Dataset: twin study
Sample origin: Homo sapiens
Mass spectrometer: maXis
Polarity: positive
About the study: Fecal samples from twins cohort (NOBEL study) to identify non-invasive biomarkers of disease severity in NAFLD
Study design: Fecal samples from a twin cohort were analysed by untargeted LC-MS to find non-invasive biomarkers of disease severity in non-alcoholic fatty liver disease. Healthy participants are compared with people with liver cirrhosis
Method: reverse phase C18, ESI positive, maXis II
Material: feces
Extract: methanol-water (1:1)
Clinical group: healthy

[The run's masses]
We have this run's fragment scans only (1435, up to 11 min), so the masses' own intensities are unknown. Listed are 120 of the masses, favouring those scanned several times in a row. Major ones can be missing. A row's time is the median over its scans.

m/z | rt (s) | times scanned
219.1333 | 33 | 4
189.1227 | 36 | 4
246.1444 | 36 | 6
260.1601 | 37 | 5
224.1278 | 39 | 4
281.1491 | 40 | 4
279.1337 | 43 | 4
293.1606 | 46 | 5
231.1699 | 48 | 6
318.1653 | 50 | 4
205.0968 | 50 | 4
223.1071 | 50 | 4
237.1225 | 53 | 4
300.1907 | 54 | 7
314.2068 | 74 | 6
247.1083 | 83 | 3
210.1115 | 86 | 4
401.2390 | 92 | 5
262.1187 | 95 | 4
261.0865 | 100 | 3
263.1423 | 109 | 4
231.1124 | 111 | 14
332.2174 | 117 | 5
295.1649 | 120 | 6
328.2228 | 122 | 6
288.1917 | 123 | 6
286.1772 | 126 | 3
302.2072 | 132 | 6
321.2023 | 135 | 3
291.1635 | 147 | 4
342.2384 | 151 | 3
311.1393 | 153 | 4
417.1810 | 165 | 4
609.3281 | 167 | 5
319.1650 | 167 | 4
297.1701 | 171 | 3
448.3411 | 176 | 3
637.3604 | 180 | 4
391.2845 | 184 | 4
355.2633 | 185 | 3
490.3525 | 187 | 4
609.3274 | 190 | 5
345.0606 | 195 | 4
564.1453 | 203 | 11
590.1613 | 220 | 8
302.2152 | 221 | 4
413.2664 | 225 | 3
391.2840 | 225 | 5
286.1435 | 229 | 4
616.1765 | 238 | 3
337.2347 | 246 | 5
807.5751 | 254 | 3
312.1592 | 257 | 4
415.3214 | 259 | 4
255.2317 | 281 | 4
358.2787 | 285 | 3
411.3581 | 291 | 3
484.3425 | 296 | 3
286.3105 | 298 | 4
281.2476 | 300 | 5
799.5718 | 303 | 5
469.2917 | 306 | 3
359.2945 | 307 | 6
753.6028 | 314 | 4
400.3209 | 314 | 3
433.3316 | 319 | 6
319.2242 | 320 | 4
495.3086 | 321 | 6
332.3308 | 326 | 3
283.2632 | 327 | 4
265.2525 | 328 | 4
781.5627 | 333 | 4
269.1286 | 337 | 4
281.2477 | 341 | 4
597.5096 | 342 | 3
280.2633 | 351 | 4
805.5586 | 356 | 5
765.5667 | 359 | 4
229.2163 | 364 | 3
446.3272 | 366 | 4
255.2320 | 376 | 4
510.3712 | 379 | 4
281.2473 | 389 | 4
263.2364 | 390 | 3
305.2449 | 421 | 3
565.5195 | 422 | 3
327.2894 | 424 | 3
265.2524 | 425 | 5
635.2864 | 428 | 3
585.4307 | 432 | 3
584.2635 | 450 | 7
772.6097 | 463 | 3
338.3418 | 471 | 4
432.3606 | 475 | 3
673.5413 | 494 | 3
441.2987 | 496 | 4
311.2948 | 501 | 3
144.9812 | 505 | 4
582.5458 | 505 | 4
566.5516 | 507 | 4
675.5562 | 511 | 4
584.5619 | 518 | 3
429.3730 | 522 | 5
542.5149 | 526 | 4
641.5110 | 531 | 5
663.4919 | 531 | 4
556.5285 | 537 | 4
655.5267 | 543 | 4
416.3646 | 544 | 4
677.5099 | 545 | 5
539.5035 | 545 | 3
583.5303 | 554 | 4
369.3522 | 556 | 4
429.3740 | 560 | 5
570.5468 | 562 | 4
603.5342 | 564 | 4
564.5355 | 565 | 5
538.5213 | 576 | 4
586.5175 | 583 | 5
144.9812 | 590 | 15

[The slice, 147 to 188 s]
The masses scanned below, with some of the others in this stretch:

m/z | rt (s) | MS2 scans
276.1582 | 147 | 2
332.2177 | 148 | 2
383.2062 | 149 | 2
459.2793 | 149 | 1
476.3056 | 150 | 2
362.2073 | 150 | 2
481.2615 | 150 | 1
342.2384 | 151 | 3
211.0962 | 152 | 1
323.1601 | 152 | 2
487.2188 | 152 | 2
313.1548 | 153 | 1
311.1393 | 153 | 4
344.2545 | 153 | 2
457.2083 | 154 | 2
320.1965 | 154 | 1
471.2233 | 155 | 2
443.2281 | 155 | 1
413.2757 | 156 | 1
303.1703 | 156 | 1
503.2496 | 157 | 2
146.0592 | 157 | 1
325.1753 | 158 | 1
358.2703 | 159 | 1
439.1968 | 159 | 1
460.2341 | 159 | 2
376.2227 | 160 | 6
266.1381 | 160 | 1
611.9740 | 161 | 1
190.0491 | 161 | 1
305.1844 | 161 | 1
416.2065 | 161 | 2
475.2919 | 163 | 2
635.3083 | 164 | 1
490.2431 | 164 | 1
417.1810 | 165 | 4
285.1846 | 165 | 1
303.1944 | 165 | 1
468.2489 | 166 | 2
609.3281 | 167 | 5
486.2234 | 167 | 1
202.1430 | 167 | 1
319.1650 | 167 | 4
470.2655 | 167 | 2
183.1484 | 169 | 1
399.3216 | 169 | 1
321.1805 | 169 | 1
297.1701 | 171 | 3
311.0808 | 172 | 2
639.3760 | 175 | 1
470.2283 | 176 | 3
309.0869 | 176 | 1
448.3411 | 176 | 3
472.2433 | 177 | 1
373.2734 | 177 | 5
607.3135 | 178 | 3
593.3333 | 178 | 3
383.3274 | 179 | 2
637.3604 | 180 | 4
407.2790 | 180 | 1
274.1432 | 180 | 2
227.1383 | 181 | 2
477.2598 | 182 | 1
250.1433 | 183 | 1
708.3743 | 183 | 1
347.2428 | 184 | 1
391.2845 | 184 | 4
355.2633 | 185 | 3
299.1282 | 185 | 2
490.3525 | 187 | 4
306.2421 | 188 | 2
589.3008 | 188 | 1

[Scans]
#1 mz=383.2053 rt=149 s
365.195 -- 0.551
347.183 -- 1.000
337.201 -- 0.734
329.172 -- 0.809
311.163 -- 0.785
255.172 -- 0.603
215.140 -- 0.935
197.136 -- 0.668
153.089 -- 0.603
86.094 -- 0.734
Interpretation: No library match. Formula: undetermined. Neutral losses: 2 H2O to 347.183, 3 H2O to 329.172.

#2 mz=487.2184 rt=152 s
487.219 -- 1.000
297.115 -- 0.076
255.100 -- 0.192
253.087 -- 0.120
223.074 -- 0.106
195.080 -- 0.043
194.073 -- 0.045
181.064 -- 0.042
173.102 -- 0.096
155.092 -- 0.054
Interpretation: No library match. Formula: undetermined. Low-mass fragments fit 173.102 C6H13N4O2+.

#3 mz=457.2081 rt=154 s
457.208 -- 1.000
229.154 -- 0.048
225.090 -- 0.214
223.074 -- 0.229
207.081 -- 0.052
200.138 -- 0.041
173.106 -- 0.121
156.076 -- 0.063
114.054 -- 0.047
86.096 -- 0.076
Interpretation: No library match. Formula: undetermined. Low-mass fragments fit 173.106 C11H13N2+, 156.076 C6H10N3O2+, 86.096 C5H12N+.

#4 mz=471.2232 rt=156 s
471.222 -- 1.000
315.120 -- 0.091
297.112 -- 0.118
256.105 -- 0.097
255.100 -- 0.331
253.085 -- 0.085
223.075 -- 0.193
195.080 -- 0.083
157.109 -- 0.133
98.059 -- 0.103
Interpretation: Ion formula probably C24H31N4O6+. This ion alone may not settle the call.
Annotated peaks:
157.109 C6H13N4O+
195.080 C14H11O+
223.075 C15H11O2+
253.085 C16H13O3+
255.100 C16H15O3+
297.112 C18H17O4+ (C6H14N4O2 lost)
471.222 C24H31N4O6+ (precursor)

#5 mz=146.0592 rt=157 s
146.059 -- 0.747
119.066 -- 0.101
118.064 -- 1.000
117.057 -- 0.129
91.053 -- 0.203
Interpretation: Ion formula C9H8NO+; adduct and structure open.
Annotated peaks:
91.053 C7H7+ (C2HNO lost)
117.057 C8H7N+•
118.064 C8H8N+ (CO lost)
146.059 C9H8NO+ (precursor)

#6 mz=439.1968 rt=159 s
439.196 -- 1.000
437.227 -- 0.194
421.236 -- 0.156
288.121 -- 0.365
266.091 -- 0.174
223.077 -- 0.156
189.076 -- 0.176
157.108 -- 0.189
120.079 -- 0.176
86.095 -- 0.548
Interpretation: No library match. Formula: undetermined. Low-mass fragments fit 157.108 C6H13N4O+.

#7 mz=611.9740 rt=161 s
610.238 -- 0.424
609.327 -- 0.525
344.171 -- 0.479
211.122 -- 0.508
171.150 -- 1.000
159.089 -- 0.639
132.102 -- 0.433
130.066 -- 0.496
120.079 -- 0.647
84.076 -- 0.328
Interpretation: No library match. Formula: undetermined.

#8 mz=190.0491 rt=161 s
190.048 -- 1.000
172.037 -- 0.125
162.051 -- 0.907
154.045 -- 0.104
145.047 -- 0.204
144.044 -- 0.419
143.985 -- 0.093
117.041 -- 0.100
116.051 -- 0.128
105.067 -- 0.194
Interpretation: Ion formula probably C10H8NO3+. This scan alone may not settle the call.

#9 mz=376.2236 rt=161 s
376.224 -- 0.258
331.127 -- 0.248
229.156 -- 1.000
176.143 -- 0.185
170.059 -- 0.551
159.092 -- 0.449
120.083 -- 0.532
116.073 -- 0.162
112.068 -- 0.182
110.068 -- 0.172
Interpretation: Ion formula probably C20H30N3O4+. This scan alone may not settle the call.

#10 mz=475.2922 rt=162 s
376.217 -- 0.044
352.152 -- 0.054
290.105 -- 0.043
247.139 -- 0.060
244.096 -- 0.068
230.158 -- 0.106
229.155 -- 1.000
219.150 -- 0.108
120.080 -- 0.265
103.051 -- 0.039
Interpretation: C25H39N4O5+; most likely C25H38N4O5 as [M+H]+. No structure assigned.

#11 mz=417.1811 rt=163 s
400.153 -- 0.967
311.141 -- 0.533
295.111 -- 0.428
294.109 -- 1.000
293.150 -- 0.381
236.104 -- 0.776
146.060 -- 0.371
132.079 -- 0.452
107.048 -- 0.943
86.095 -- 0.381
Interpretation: C25H25N2O4+; most likely C25H24N2O4 as [M+H]+. No structure assigned. This scan alone may not settle the call.
Annotated peaks:
107.048 C7H7O+
132.079 C9H10N+
146.060 C9H8NO+
236.104 C13H16O4+•
311.141 C23H19O+ (C2H6N2O3 lost)
400.153 C25H22NO4+ (NH3 lost)

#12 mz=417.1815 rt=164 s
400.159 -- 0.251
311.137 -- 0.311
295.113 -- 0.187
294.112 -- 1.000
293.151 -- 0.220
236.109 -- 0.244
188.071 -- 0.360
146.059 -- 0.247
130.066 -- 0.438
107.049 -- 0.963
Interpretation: C25H25N2O4+; most likely C25H24N2O4 as [M+H]+. No structure assigned. This scan alone may not settle the call.
Annotated peaks:
107.049 C7H7O+
146.059 C9H8NO+
293.151 C20H21O2+ (C5H4N2O2 lost)
294.112 C18H16NO3+ (C7H9NO lost)
311.137 C18H19N2O3+ (C7H6O lost)

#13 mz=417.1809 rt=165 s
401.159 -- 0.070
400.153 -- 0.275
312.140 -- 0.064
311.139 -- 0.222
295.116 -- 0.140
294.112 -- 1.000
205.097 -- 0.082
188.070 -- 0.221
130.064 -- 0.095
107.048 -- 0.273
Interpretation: C25H25N2O4+; most likely C25H24N2O4 as [M+H]+. No structure assigned.
Annotated peaks:
107.048 C7H7O+
130.064 C9H8N+
188.070 C11H10NO2+
205.097 C11H13N2O2+
294.112 C18H16NO3+ (C7H9NO lost)
311.139 C18H19N2O3+ (C7H6O lost)
400.153 C25H22NO4+ (NH3 lost)

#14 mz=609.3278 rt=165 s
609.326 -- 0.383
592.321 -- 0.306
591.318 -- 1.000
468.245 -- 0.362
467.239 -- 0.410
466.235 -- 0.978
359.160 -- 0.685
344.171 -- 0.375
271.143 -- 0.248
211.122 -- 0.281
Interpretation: C33H45N4O7+; most likely C33H44N4O7 as [M+H]+. No structure assigned. Class: Tetrapyrroles and derivatives.
Annotated peaks:
211.122 C14H15N2+
271.143 C16H19N2O2+
344.171 C19H24N2O4+•
359.160 C19H23N2O5+
466.235 C31H32NO3+
591.318 C33H43N4O6+ (H2O lost)
609.326 C33H45N4O7+ (precursor)

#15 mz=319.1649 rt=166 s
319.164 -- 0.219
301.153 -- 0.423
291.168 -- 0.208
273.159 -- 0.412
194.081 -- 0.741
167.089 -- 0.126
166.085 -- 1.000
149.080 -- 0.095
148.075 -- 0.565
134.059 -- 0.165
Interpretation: C17H23N2O4+; most likely C17H22N2O4 as [M+H]+. No structure assigned.
Annotated peaks:
134.059 C8H8NO+ (C9H15NO3 lost)
148.075 C9H10NO+ (C8H13NO3 lost)
166.085 C9H12NO2+ (C8H11NO2 lost)
194.081 C10H12NO3+ (C7H11NO lost)
273.159 C16H21N2O2+ (CH2O2 lost)
291.168 C16H23N2O3+ (CO lost)
301.153 C17H21N2O3+ (H2O lost)
319.164 C17H23N2O4+ (precursor)

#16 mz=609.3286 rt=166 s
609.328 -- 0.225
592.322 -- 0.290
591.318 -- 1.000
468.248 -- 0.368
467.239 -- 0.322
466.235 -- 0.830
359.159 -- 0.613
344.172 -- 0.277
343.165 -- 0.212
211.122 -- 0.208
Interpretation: C33H45N4O7+; most likely C33H44N4O7 as [M+H]+. No structure assigned. Class: Tetrapyrroles and derivatives.
Annotated peaks:
211.122 C14H15N2+
343.165 C19H23N2O4+
344.172 C19H24N2O4+•
359.159 C19H23N2O5+
466.235 C31H32NO3+
468.248 C26H34N3O5+ (C7H11NO2 lost)
591.318 C33H43N4O6+ (H2O lost)
609.328 C33H45N4O7+ (precursor)

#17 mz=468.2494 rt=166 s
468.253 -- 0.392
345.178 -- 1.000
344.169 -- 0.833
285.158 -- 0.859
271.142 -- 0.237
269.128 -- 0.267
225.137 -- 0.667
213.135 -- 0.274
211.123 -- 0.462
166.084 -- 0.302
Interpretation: Ion formula probably C26H34N3O5+. Possibly formed in the source.
Annotated peaks:
211.123 C14H15N2+
225.137 C15H17N2+
269.128 C16H17N2O2+ (C10H17NO3 lost)
271.142 C16H19N2O2+ (C10H15NO3 lost)
285.158 C17H21N2O2+ (C9H13NO3 lost)

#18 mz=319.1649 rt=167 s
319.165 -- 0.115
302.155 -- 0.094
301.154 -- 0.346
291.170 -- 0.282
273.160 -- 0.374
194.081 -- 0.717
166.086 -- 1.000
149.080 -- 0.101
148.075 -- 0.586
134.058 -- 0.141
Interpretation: C17H23N2O4+; most likely C17H22N2O4 as [M+H]+. No structure assigned.
Annotated peaks:
148.075 C9H10NO+ (C8H13NO3 lost)
166.086 C9H12NO2+ (C8H11NO2 lost)
194.081 C10H12NO3+ (C7H11NO lost)
273.160 C16H21N2O2+ (CH2O2 lost)
291.170 C16H23N2O3+ (CO lost)
301.154 C17H21N2O3+ (H2O lost)
319.165 C17H23N2O4+ (precursor)

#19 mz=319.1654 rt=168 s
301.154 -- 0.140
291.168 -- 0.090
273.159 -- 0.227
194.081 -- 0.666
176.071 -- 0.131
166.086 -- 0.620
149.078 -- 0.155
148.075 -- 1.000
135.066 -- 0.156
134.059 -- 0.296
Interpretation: C17H23N2O4+; most likely C17H22N2O4 as [M+H]+. No structure assigned.
Annotated peaks:
134.059 C8H8NO+ (C9H15NO3 lost)
148.075 C9H10NO+ (C8H13NO3 lost)
166.086 C9H12NO2+ (C8H11NO2 lost)
194.081 C10H12NO3+ (C7H11NO lost)
273.159 C16H21N2O2+ (CH2O2 lost)
301.154 C17H21N2O3+ (H2O lost)

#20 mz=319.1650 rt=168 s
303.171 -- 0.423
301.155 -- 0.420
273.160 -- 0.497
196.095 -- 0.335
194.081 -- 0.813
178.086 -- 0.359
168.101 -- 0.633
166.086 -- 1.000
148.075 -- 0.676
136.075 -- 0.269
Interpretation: C17H23N2O4+; most likely C17H22N2O4 as [M+H]+. No structure assigned.
Annotated peaks:
136.075 C8H10NO+ (C9H13NO3 lost)
148.075 C9H10NO+ (C8H13NO3 lost)
166.086 C9H12NO2+ (C8H11NO2 lost)
168.101 C9H14NO2+ (C8H9NO2 lost)
178.086 C10H12NO2+ (C7H11NO2 lost)
194.081 C10H12NO3+ (C7H11NO lost)
196.095 C10H14NO3+ (C7H9NO lost)
301.155 C17H21N2O3+ (H2O lost)

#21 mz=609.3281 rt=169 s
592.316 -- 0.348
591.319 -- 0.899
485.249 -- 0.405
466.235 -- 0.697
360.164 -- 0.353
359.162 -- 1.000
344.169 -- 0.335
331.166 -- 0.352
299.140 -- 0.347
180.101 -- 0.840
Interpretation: C33H45N4O7+; most likely C33H44N4O7 as [M+H]+. No structure assigned. Class: Tetrapyrroles and derivatives.
Annotated peaks:
180.101 C10H14NO2+
299.140 C20H17N3+•
331.166 C21H21N3O+•
344.169 C16H26NO7+
359.162 C24H23O3+
466.235 C31H32NO3+
485.249 C26H35N3O6+•

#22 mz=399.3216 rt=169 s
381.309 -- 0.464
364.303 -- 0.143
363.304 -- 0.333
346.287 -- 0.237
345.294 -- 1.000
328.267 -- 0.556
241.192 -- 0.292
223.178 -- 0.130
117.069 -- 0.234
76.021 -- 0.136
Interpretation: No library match. Formula: undetermined. Neutral losses: H2O to 381.309. Low-mass fragments fit 117.069 C9H9+.

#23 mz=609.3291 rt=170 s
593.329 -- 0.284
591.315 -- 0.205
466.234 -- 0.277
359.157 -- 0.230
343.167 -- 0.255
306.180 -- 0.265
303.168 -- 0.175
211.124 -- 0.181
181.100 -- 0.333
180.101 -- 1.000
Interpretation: Ion formula probably C33H45N4O7+. Class: Tetrapyrroles and derivatives.
Annotated peaks:
180.101 C10H14NO2+
181.100 C14H13+
303.168 C17H23N2O3+
306.180 C16H24N3O3+
343.167 C24H23O2+
359.157 C19H23N2O5+
591.315 C33H43N4O6+ (H2O lost)

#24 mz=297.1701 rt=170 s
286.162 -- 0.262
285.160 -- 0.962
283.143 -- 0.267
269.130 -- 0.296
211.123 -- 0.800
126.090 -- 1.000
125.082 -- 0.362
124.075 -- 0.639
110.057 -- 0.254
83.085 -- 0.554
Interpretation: C17H21N4O+; most likely C17H20N4O as [M+H]+. No structure assigned. This scan alone may not settle the call.
Annotated peaks:
83.085 C6H11+
124.075 C7H10NO+ (C10H11N3 lost)
125.082 C5H9N4+ (C12H12O lost)
126.090 C7H12NO+ (C10H9N3 lost)
211.123 C14H15N2+ (C3H6N2O lost)
Structure candidates for C17H20N4O [M+H]+, most likely first:
0.33 Vapitadine, NC(=O)c1cnc2n1CCc1ccccc1C21CCNCC1
0.67 something else

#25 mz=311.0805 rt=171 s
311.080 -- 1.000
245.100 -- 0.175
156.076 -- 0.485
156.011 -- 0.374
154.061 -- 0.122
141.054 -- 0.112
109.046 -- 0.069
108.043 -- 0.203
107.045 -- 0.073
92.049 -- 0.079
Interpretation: Level 3: C12H14N4O4S | [M+H]+ | Sulfadimethoxine or isomer | c1cc(S(=O)(=O)Nc2cc(OC)nc(OC)n2)ccc1N The isomer Sulfadoxine (COc1ncnc(NS(=O)(=O)c2ccc(N)cc2)c1OC) fits about as well. (Benzene and substituted derivatives).
Annotated peaks:
92.049 C6H6N+
108.043 C6H6NO+
141.054 C7H9O3+ (C5H6N4OS lost)
154.061 C6H8N3O2+ (C6H7NO2S lost)
156.011 C6H6NO2S+ (C6H9N3O2 lost)
156.076 C6H10N3O2+ (C6H5NO2S lost)
311.080 C12H15N4O4S+ (precursor)

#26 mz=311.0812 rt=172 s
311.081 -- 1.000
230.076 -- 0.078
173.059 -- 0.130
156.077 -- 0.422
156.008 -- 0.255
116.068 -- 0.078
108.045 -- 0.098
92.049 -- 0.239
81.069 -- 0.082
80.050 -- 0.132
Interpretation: [M+H]+ of C12H14N4O4S; best candidate, uncertain: Sulfadimethoxine, COc1cc(NS(=O)(=O)c2ccc(N)cc2)nc(OC)n1. Class: Benzene and substituted derivatives.
Annotated peaks:
80.050 C5H6N+
81.069 C6H9+
92.049 C6H6N+
108.045 C6H6NO+
156.077 C6H10N3O2+ (C6H5NO2S lost)
311.081 C12H15N4O4S+ (precursor)
Structure candidates for C12H14N4O4S [M+H]+, most likely first:
0.56 Sulfadimethoxine, COc1cc(NS(=O)(=O)c2ccc(N)cc2)nc(OC)n1
0.08 Sulfadoxine, COc1ncnc(NS(=O)(=O)c2ccc(N)cc2)c1OC
0.03 sulphamoprine, COc1cc(OC)nc(NS(=O)(=O)c2ccc(N)cc2)n1
0.33 something else

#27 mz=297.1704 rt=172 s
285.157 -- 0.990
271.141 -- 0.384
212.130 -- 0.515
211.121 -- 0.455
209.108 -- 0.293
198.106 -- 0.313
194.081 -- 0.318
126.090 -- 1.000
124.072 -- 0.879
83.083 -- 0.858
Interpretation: Ion formula probably C17H21N4O+. This scan alone may not settle the call. Some main peaks are unassigned, so the spectrum may be mixed.

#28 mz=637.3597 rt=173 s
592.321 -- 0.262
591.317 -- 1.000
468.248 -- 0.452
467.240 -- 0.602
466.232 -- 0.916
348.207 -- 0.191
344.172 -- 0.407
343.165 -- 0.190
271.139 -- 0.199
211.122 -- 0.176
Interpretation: Ion formula probably C35H49N4O7+.
Annotated peaks:
211.122 C14H15N2+
271.139 C11H19N4O4+
343.165 C19H23N2O4+
344.172 C19H24N2O4+•
348.207 C22H26N3O+
466.232 C26H32N3O5+ (C9H17NO2 lost)
467.240 C28H35O6+ (C7H14N4O lost)
468.248 C26H34N3O5+ (C9H15NO2 lost)
591.317 C33H43N4O6+ (C2H6O lost)

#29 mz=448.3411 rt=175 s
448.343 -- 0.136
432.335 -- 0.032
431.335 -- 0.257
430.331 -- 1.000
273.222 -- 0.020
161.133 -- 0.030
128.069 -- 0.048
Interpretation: Ion formula C27H46NO4+; adduct and structure open. Class: Steroids and steroid derivatives.
Annotated peaks:
430.331 C27H44NO3+ (H2O lost)
448.343 C27H46NO4+ (precursor)

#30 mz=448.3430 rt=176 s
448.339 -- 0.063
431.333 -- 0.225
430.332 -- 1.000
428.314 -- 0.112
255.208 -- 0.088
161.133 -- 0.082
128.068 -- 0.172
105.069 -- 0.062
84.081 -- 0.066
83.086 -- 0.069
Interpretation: Ion formula probably C27H46NO4+. Class: Steroids and steroid derivatives.
Annotated peaks:
83.086 C6H11+
84.081 C5H10N+
105.069 C8H9+
430.332 C27H44NO3+ (H2O lost)
448.339 C27H46NO4+ (precursor)

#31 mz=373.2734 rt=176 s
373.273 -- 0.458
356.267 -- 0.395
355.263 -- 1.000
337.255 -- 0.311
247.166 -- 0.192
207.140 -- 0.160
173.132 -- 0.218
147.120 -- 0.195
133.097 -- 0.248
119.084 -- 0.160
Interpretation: Ion formula C24H37O3+; adduct and structure open.

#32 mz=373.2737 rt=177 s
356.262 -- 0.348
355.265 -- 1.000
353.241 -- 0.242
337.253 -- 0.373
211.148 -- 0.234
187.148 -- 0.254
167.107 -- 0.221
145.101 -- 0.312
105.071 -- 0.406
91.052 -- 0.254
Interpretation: Ion formula C24H37O3+; adduct and structure open. Some main peaks are unassigned, so the spectrum may be mixed.

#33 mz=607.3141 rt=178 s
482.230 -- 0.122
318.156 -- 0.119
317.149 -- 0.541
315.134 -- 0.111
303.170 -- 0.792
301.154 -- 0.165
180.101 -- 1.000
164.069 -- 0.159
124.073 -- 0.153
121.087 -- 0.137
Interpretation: C33H43N4O7+; most likely C33H42N4O7 as [M+H]+. No structure assigned. Class: Tetrapyrroles and derivatives.
Annotated peaks:
124.073 C5H8N4+•
164.069 C9H10NO2+
180.101 C10H14NO2+
301.154 C17H21N2O3+
303.170 C17H23N2O3+
315.134 C20H17N3O+•
317.149 C17H21N2O4+
318.156 C17H22N2O4+•
482.230 C31H32NO4+

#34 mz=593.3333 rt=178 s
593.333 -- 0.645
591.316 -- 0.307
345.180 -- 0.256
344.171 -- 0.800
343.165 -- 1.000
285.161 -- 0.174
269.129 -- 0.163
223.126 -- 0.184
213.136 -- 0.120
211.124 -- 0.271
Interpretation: C33H45N4O6+; most likely C33H44N4O6 as [M+H]+. No structure assigned. Class: Tetrapyrroles and derivatives. This scan alone may not settle the call.
Annotated peaks:
343.165 C19H23N2O4+
344.171 C19H24N2O4+•
345.180 C19H25N2O4+
593.333 C33H45N4O6+ (precursor)
Structure candidates for C33H44N4O6 [M+H]+, most likely first:
0.37 Urobilinogen, CCC1=C(C)C(Cc2[nH]c(Cc3[nH]c(CC4NC(=O)C(C)=C4CC)c(C)c3CCC(=O)O)c(CCC(=O)O)c2C)NC1=O
0.63 something else

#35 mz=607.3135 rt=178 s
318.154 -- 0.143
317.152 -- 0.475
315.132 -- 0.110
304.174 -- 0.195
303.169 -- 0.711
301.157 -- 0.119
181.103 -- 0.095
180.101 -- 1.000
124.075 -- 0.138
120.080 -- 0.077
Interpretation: C33H43N4O7+; most likely C33H42N4O7 as [M+H]+. No structure assigned. Class: Tetrapyrroles and derivatives.
Annotated peaks:
120.080 C8H10N+
124.075 C7H10NO+
180.101 C10H14NO2+
301.157 C22H21O+
303.169 C17H23N2O3+
315.132 C17H19N2O4+
317.152 C22H21O2+

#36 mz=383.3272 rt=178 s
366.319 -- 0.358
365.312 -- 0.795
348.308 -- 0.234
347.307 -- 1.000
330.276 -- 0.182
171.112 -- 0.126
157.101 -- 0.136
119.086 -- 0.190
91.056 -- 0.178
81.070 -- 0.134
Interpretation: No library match. Formula: undetermined. Low-mass fragments fit 81.070 C6H9+.

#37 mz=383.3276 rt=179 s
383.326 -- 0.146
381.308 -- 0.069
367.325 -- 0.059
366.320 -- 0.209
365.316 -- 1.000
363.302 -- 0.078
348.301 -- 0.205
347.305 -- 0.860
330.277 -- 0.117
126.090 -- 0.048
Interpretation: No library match. Formula candidates: C22H43N2O3+, score 0.86. The first would be C22H42N2O3 as [M+H]+. Assuming C22H43N2O3+: assigned ions: 365.316 C22H41N2O2+, 347.305 C22H39N2O+, 330.277 C22H36NO+. Neutral losses: H2O to 365.316, 2 H2O to 347.305.

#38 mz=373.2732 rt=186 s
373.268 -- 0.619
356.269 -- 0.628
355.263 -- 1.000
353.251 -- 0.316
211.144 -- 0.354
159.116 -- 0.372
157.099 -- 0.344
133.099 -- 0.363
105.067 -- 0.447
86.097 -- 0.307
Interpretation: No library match. Formula: undetermined. Neutral losses: H2O to 355.263. Low-mass fragments fit 159.116 C12H15+, 86.097 C5H12N+.

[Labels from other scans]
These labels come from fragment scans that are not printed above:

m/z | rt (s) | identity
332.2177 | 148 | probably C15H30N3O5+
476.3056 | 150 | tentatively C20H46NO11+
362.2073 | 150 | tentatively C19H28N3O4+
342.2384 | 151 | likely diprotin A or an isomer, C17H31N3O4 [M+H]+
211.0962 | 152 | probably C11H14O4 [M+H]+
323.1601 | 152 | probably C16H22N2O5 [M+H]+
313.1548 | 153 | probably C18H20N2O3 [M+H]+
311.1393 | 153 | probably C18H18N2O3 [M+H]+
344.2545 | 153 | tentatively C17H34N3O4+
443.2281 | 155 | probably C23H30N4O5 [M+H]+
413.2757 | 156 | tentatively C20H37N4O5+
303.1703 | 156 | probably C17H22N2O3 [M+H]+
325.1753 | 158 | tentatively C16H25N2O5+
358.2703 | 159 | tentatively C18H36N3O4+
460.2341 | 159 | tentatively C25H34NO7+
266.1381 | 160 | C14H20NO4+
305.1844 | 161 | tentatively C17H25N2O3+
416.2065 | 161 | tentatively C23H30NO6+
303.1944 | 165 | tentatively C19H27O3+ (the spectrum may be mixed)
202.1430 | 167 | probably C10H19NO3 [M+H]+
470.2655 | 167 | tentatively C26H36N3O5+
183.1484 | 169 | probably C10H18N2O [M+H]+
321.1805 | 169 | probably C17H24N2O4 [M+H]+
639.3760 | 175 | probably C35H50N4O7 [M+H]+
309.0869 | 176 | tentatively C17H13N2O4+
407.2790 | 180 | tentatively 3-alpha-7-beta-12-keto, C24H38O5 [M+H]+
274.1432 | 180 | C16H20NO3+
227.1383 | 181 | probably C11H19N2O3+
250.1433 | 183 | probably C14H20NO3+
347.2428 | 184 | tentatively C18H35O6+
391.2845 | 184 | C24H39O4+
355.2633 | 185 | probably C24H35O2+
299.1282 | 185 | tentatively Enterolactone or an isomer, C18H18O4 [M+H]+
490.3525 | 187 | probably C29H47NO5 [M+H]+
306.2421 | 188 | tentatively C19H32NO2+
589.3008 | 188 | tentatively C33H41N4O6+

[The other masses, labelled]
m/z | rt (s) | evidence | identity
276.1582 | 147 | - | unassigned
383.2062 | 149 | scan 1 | unassigned
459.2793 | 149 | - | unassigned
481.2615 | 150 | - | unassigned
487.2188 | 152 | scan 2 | unassigned
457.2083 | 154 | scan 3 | unassigned
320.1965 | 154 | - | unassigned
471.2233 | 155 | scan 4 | tentatively C24H31N4O6+
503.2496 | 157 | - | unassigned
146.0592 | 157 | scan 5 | C9H8NO+
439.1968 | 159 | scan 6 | unassigned
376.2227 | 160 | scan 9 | tentatively C20H30N3O4+
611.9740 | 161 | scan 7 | unassigned
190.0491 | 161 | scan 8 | tentatively C10H8NO3+
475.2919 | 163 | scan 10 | probably C25H38N4O5 [M+H]+
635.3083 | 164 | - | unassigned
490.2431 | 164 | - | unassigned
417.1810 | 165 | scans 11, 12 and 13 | probably C25H24N2O4 [M+H]+
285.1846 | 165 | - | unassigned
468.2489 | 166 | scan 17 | tentatively C26H34N3O5+
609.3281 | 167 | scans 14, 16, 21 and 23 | probably C33H44N4O7 [M+H]+
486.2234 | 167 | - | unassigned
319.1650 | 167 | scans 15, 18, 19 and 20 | probably C17H22N2O4 [M+H]+
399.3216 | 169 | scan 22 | unassigned
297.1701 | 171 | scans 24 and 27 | probably C17H20N4O [M+H]+
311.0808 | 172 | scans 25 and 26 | tentatively Sulfadimethoxine or an isomer, C12H14N4O4S [M+H]+, often an added standard
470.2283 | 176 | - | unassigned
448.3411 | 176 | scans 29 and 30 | C27H46NO4+
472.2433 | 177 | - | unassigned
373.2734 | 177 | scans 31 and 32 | probably C24H37O3+
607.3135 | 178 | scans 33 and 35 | probably C33H42N4O7 [M+H]+
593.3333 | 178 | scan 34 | probably C33H44N4O6 [M+H]+
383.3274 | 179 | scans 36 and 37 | unassigned
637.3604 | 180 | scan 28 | tentatively C35H49N4O7+
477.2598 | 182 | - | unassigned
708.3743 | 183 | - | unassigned